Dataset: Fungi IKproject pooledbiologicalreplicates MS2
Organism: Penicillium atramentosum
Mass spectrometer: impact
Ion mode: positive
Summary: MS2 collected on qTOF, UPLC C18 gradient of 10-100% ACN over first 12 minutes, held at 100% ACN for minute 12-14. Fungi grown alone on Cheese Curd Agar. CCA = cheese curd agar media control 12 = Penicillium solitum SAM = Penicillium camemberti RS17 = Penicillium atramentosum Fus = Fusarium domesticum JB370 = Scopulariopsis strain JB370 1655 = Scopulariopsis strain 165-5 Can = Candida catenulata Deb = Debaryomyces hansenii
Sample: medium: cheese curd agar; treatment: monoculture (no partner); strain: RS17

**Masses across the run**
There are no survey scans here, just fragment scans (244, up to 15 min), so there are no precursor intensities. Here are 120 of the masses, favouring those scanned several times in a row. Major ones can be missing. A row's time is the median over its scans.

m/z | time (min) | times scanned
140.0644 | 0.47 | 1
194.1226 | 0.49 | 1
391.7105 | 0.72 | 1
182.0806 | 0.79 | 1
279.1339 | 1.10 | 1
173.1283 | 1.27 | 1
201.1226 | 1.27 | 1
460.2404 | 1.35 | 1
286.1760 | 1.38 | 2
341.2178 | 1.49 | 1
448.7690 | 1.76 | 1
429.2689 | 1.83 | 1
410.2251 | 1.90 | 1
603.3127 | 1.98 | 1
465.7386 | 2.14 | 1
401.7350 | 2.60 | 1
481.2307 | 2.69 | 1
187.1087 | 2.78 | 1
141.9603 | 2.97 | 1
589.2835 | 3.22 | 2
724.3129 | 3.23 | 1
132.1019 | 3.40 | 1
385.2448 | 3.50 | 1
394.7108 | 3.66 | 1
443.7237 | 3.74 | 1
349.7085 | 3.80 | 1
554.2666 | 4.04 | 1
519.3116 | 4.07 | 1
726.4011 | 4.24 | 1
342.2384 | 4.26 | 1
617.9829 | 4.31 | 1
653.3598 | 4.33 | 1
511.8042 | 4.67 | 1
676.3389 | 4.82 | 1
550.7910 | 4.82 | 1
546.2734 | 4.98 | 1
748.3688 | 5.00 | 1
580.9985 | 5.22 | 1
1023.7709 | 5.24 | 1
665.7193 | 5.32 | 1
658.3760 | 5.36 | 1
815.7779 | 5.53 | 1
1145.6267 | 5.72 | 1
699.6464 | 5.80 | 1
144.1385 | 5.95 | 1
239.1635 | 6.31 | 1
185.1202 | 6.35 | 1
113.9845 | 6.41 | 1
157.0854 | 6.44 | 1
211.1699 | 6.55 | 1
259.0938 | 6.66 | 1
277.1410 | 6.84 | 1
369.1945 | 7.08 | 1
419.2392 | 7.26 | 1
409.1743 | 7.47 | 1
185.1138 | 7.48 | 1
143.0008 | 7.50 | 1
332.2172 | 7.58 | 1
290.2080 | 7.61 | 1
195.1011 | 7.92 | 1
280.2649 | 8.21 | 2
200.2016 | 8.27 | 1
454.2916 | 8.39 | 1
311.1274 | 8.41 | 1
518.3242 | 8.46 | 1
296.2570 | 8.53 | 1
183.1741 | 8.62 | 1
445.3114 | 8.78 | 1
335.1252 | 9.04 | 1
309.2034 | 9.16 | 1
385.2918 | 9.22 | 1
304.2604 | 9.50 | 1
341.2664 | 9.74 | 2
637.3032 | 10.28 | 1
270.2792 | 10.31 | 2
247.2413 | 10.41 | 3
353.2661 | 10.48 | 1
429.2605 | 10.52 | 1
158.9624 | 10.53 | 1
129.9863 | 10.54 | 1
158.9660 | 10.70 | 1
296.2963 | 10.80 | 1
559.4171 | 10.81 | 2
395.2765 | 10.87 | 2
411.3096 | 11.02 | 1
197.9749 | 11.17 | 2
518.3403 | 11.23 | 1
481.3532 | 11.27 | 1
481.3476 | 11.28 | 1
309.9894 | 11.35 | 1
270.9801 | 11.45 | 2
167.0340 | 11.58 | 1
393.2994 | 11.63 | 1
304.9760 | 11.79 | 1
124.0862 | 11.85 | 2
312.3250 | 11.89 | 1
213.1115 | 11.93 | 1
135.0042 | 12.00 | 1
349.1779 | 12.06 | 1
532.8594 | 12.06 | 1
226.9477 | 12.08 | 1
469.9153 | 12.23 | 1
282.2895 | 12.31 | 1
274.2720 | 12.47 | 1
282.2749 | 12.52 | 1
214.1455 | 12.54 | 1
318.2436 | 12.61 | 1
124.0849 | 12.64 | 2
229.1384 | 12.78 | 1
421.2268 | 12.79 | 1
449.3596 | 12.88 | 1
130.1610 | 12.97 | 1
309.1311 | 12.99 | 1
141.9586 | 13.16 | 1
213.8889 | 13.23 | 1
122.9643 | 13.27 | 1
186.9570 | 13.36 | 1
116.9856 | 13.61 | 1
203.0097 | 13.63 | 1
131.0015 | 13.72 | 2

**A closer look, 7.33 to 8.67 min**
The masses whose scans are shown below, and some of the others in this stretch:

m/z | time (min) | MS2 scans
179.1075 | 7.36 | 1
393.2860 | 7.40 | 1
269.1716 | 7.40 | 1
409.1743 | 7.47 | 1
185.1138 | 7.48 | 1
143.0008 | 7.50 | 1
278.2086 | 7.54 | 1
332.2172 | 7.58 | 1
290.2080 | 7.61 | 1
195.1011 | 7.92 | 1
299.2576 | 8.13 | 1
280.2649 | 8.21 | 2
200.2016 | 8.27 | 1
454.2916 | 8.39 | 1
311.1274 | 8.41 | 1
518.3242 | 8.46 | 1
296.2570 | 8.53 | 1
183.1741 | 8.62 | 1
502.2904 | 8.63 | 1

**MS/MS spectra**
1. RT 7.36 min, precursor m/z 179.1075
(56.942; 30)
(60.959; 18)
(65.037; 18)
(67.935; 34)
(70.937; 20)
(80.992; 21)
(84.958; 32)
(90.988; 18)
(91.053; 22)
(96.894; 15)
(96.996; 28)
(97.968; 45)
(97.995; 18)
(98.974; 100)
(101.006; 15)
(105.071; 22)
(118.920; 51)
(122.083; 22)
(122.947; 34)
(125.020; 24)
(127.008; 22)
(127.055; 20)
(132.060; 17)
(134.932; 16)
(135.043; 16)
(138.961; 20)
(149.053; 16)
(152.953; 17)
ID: Small ions: 105.071 C8H9+.

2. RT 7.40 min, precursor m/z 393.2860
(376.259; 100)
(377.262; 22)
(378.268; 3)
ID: Best ion formula, uncertain: C21H37N4O3+. (p = 0.60).
Annotated peaks:
376.259: C21H34N3O3+ (loss of NH3)
Chance of each structure for C21H33N3O3 [M+NH4]+:
46% CC(C)(C)C(=O)Nc1cc(NC(=O)C(C)(C)C)cc(NC(=O)C(C)(C)C)c1
54% other

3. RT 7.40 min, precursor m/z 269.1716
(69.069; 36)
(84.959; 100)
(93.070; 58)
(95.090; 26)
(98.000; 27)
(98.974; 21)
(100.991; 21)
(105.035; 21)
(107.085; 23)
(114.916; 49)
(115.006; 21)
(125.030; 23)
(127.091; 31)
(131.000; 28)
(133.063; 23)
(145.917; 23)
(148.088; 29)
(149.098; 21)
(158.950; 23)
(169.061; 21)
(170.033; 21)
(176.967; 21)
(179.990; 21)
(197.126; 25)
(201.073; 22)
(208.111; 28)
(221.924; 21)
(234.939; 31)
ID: Small ions: 149.098 C10H13O+.

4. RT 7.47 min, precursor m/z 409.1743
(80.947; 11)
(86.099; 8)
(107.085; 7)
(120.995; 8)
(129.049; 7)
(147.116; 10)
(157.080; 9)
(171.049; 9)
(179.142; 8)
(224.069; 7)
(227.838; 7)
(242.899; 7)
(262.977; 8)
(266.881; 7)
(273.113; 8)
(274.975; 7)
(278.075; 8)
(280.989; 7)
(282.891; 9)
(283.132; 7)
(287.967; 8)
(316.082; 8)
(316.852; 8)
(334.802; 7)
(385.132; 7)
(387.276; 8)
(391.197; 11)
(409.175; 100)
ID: Best ion formula, uncertain: C21H26N2NaO5+. This ion alone may not settle the call.

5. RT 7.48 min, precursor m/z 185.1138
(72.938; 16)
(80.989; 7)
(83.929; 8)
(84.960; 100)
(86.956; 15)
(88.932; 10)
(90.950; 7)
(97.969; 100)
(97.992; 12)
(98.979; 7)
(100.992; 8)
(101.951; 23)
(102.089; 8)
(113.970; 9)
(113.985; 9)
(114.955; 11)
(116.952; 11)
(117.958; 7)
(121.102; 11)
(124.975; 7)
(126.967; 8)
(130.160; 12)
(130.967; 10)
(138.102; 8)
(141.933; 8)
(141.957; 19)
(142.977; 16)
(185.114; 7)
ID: Unassigned.

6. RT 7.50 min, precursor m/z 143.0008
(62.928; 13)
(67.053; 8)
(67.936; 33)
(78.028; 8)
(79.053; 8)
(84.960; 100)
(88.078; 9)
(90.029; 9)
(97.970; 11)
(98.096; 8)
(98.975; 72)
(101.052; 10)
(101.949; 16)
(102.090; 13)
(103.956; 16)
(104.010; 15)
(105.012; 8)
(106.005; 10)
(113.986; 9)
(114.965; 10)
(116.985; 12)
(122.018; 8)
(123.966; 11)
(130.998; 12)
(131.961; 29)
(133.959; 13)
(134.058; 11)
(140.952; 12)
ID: No confident match or formula.

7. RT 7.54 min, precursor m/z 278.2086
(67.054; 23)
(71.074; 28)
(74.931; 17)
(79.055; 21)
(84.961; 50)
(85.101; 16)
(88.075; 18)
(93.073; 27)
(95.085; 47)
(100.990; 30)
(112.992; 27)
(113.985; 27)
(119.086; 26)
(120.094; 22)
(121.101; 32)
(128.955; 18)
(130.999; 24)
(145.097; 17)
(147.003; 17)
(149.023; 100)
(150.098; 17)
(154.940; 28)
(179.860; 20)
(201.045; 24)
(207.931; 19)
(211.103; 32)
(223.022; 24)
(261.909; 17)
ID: Small ions: 145.097 C6H13N2O2+, 88.075 C4H10NO+, 85.101 C6H13+, 67.054 C5H7+.

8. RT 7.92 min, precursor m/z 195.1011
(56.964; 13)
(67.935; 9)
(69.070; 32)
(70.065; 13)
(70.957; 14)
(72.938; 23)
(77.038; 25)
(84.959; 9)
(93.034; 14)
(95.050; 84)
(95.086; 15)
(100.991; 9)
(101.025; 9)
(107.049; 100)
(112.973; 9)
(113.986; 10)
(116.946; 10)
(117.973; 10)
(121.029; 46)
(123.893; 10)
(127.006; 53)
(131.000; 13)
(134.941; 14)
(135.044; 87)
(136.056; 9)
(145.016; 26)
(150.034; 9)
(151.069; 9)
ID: Small ions: 95.086 C7H11+, 77.038 C6H5+, 70.065 C4H8N+, 69.070 C5H9+.

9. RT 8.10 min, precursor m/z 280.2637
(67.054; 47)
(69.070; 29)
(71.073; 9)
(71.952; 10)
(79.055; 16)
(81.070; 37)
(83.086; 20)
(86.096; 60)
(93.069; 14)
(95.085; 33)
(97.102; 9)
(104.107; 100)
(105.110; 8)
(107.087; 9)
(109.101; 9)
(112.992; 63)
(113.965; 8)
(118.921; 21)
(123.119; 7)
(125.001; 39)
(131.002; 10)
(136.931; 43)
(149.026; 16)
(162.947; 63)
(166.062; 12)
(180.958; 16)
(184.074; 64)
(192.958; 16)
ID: Small ions: 109.101 C8H13+, 107.087 C8H11+, 104.107 C5H14NO+, 97.102 C7H13+, 95.085 C7H11+, 86.096 C5H12N+, 83.086 C6H11+, 79.055 C6H7+, 69.070 C5H9+, 67.054 C5H7+.

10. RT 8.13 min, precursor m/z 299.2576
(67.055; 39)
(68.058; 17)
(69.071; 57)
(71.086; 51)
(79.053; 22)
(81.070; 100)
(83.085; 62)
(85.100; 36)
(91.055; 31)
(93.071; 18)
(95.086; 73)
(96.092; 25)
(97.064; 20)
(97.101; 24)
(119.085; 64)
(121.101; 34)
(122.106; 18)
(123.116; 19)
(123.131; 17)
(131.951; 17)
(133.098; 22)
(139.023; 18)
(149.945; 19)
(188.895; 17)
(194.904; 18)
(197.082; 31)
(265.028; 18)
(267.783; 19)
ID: Best ion formula, uncertain: C18H35O3+. (p = 0.87).
Annotated peaks:
121.101: C9H13+
119.085: C9H11+
97.101: C7H13+
97.064: C6H9O+
95.086: C7H11+
93.071: C7H9+
91.055: C7H7+
85.100: C6H13+
83.085: C6H11+
81.070: C6H9+
79.053: C6H7+
71.086: C5H11+
69.071: C5H9+
67.055: C5H7+
Chance of each structure for C18H34O3 [M+H]+:
10% FA 18:1+1O, CCCCCCCCC1OC1CCCCCCCC(=O)O
5% 7-Hydroxy-8,14-dimethyl-9-hexadecenoic A, CCC(C)CCCC=CC(C)C(O)CCCCCC(=O)O
85% other

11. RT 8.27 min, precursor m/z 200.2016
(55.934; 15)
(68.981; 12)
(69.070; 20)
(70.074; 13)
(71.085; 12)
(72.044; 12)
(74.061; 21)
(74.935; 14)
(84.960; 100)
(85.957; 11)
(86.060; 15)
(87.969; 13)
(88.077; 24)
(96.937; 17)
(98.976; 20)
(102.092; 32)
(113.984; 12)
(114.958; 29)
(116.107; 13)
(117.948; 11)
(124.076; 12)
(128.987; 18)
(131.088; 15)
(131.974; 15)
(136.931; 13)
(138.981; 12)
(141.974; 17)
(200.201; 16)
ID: Best ion formula, uncertain: C12H26NO+. Much of the strong signal is not assigned to this ion.

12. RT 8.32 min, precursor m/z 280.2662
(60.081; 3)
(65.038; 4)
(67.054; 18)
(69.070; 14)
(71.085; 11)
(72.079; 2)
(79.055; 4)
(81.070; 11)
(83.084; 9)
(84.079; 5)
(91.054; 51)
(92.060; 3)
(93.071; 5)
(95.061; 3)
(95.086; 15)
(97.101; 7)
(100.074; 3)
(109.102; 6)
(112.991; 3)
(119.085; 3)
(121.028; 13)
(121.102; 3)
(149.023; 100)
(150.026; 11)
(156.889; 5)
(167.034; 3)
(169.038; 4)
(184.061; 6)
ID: Small ions: 109.102 C8H13+, 93.071 C7H9+, 71.085 C5H11+, 69.070 C5H9+.

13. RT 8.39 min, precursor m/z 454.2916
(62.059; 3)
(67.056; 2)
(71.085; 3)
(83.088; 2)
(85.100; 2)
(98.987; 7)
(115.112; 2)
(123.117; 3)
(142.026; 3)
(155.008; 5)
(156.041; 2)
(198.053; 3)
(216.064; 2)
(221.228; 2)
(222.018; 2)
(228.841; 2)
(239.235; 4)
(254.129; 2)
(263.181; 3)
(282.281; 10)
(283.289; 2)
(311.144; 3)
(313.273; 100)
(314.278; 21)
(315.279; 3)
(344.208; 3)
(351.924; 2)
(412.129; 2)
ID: Lipid: LPE 16:0 (C21H44NO7P, [M+H]+). The spectrum gives chain length, not branching or attachment site.
Annotated peaks:
313.273: C19H37O3+ (loss of C2H8NO4P)
282.281: C18H36NO+ (loss of C3H9O6P)

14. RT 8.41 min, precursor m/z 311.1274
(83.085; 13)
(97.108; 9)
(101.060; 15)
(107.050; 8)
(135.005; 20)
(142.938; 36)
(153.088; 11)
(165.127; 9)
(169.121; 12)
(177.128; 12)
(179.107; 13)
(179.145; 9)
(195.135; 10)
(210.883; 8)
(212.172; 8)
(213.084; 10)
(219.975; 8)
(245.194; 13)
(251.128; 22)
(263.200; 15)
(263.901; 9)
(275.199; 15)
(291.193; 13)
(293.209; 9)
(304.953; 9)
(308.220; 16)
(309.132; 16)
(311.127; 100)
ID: Small ions: 83.085 C6H11+.

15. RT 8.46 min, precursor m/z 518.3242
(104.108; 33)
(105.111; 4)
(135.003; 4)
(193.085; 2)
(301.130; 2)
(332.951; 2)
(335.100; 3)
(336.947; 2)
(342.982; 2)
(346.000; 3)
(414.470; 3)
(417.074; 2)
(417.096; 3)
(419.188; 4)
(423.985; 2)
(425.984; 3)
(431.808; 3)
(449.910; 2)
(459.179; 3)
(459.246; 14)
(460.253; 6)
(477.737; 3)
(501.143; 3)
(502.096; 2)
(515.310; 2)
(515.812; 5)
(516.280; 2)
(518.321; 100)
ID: Likely the lipid LPC 16:0 (C24H50NO7P, [M+Na]+).

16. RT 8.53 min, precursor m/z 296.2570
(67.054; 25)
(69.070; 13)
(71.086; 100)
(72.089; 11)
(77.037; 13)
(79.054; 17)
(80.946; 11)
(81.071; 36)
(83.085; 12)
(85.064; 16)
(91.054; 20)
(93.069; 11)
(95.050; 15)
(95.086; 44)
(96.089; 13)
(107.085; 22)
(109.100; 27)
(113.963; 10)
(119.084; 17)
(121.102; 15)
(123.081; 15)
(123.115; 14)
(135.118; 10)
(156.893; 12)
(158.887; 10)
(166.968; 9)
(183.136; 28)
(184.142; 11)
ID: Best ion formula, uncertain: C18H34NO2+. (p = 0.84).
Annotated peaks:
135.118: C10H15+ (loss of C8H19NO2)
123.081: C8H11O+ (loss of C10H23NO)
121.102: C9H13+ (loss of C9H21NO2)
109.100: C8H13+ (loss of C10H21NO2)
107.085: C8H11+ (loss of C10H23NO2)
95.086: C7H11+
95.050: C6H7O+
91.054: C7H7+
83.085: C6H11+
81.071: C6H9+
79.054: C6H7+
71.086: C5H11+
69.070: C5H9+
67.054: C5H7+

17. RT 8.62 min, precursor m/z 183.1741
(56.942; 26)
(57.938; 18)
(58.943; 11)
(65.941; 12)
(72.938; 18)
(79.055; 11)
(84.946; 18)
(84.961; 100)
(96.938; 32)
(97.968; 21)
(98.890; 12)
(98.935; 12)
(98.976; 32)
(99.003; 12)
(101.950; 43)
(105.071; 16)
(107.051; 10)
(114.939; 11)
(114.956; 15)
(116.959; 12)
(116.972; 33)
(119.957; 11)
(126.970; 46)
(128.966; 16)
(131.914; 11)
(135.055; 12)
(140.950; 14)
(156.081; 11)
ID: Best ion formula, uncertain: C12H23O+. Much of the strong signal is not assigned to this ion.

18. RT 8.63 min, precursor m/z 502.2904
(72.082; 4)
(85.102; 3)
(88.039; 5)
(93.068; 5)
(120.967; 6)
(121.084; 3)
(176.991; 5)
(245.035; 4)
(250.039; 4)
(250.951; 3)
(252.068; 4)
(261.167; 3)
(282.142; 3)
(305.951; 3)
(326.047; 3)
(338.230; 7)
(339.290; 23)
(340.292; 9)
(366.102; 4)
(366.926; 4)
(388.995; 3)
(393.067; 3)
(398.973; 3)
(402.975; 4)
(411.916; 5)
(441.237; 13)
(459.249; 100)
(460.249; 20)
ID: Likely formula C23H46NO7P ([M+Na]+, ion C23H46NNaO7P+). (p = 0.91). Likely class: Glycerophospholipids.
Annotated peaks:
459.249: C21H41NaO7P+ (loss of C2H5N)
441.237: C21H39NaO6P+ (loss of C2H7NO)
338.230: C17H33NNaO4+ (loss of C6H13O3P)
88.039: C3H6NO2+

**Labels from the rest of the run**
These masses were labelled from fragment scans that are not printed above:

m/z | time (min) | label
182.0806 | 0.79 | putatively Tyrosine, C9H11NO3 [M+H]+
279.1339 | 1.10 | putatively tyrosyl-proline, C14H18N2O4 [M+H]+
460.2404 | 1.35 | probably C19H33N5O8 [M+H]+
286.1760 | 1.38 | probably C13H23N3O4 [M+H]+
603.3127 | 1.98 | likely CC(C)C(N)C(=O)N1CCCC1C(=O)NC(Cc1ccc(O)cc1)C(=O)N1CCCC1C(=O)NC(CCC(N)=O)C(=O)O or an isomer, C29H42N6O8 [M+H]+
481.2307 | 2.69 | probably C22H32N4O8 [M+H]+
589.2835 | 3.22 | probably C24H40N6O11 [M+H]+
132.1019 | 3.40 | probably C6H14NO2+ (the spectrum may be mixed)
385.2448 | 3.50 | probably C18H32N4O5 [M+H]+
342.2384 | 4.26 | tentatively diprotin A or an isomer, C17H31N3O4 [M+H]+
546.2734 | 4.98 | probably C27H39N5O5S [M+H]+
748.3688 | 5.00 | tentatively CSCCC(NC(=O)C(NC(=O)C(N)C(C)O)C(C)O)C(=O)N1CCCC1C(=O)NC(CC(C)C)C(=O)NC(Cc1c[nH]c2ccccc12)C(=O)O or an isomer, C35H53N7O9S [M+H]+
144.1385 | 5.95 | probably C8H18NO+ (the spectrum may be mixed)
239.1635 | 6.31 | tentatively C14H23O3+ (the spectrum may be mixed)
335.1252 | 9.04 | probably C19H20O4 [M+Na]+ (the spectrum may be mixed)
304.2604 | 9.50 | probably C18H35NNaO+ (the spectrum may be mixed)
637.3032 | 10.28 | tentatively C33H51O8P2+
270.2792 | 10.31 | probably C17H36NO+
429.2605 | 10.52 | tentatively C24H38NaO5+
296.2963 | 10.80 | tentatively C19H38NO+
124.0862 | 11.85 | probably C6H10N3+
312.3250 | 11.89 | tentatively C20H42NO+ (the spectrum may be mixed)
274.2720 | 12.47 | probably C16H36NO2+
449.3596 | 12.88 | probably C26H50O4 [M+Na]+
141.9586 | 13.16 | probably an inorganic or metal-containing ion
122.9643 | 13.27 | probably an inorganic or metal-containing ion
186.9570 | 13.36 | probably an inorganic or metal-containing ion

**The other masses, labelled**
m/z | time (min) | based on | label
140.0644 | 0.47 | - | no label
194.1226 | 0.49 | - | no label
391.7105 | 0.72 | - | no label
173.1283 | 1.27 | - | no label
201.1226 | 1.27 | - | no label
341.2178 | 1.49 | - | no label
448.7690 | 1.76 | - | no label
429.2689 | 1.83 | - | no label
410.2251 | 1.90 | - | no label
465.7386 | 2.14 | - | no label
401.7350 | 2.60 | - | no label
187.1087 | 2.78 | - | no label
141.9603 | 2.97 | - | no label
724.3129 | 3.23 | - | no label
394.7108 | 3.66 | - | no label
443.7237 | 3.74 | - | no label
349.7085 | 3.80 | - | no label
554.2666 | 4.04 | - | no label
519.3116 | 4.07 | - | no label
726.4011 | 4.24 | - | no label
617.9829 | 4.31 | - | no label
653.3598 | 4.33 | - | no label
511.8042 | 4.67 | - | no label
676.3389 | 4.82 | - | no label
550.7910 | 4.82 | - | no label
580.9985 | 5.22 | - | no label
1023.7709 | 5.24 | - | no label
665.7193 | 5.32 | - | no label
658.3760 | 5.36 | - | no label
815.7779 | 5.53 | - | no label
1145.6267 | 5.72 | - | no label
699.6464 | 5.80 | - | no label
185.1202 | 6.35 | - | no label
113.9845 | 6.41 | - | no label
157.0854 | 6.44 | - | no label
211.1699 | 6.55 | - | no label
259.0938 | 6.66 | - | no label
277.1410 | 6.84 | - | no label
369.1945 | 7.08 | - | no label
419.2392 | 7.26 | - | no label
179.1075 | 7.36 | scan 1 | no label
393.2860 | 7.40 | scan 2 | tentatively C21H37N4O3+
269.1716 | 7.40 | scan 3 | no label
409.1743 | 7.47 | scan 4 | tentatively C21H26N2NaO5+
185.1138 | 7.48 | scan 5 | no label
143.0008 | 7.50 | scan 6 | no label
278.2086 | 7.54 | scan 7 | no label
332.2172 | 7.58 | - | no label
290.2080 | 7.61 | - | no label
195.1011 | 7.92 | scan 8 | no label
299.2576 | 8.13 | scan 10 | tentatively C18H35O3+
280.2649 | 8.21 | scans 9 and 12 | no label
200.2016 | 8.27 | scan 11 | tentatively C12H26NO+ (the spectrum may be mixed)
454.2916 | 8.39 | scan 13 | LPE 16:0, C21H44NO7P [M+H]+
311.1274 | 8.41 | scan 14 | no label
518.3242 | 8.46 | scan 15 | likely LPC 16:0, C24H50NO7P [M+Na]+
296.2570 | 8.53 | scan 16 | tentatively C18H34NO2+
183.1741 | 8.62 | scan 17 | tentatively C12H23O+ (the spectrum may be mixed)
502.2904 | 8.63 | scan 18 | probably C23H46NO7P [M+Na]+
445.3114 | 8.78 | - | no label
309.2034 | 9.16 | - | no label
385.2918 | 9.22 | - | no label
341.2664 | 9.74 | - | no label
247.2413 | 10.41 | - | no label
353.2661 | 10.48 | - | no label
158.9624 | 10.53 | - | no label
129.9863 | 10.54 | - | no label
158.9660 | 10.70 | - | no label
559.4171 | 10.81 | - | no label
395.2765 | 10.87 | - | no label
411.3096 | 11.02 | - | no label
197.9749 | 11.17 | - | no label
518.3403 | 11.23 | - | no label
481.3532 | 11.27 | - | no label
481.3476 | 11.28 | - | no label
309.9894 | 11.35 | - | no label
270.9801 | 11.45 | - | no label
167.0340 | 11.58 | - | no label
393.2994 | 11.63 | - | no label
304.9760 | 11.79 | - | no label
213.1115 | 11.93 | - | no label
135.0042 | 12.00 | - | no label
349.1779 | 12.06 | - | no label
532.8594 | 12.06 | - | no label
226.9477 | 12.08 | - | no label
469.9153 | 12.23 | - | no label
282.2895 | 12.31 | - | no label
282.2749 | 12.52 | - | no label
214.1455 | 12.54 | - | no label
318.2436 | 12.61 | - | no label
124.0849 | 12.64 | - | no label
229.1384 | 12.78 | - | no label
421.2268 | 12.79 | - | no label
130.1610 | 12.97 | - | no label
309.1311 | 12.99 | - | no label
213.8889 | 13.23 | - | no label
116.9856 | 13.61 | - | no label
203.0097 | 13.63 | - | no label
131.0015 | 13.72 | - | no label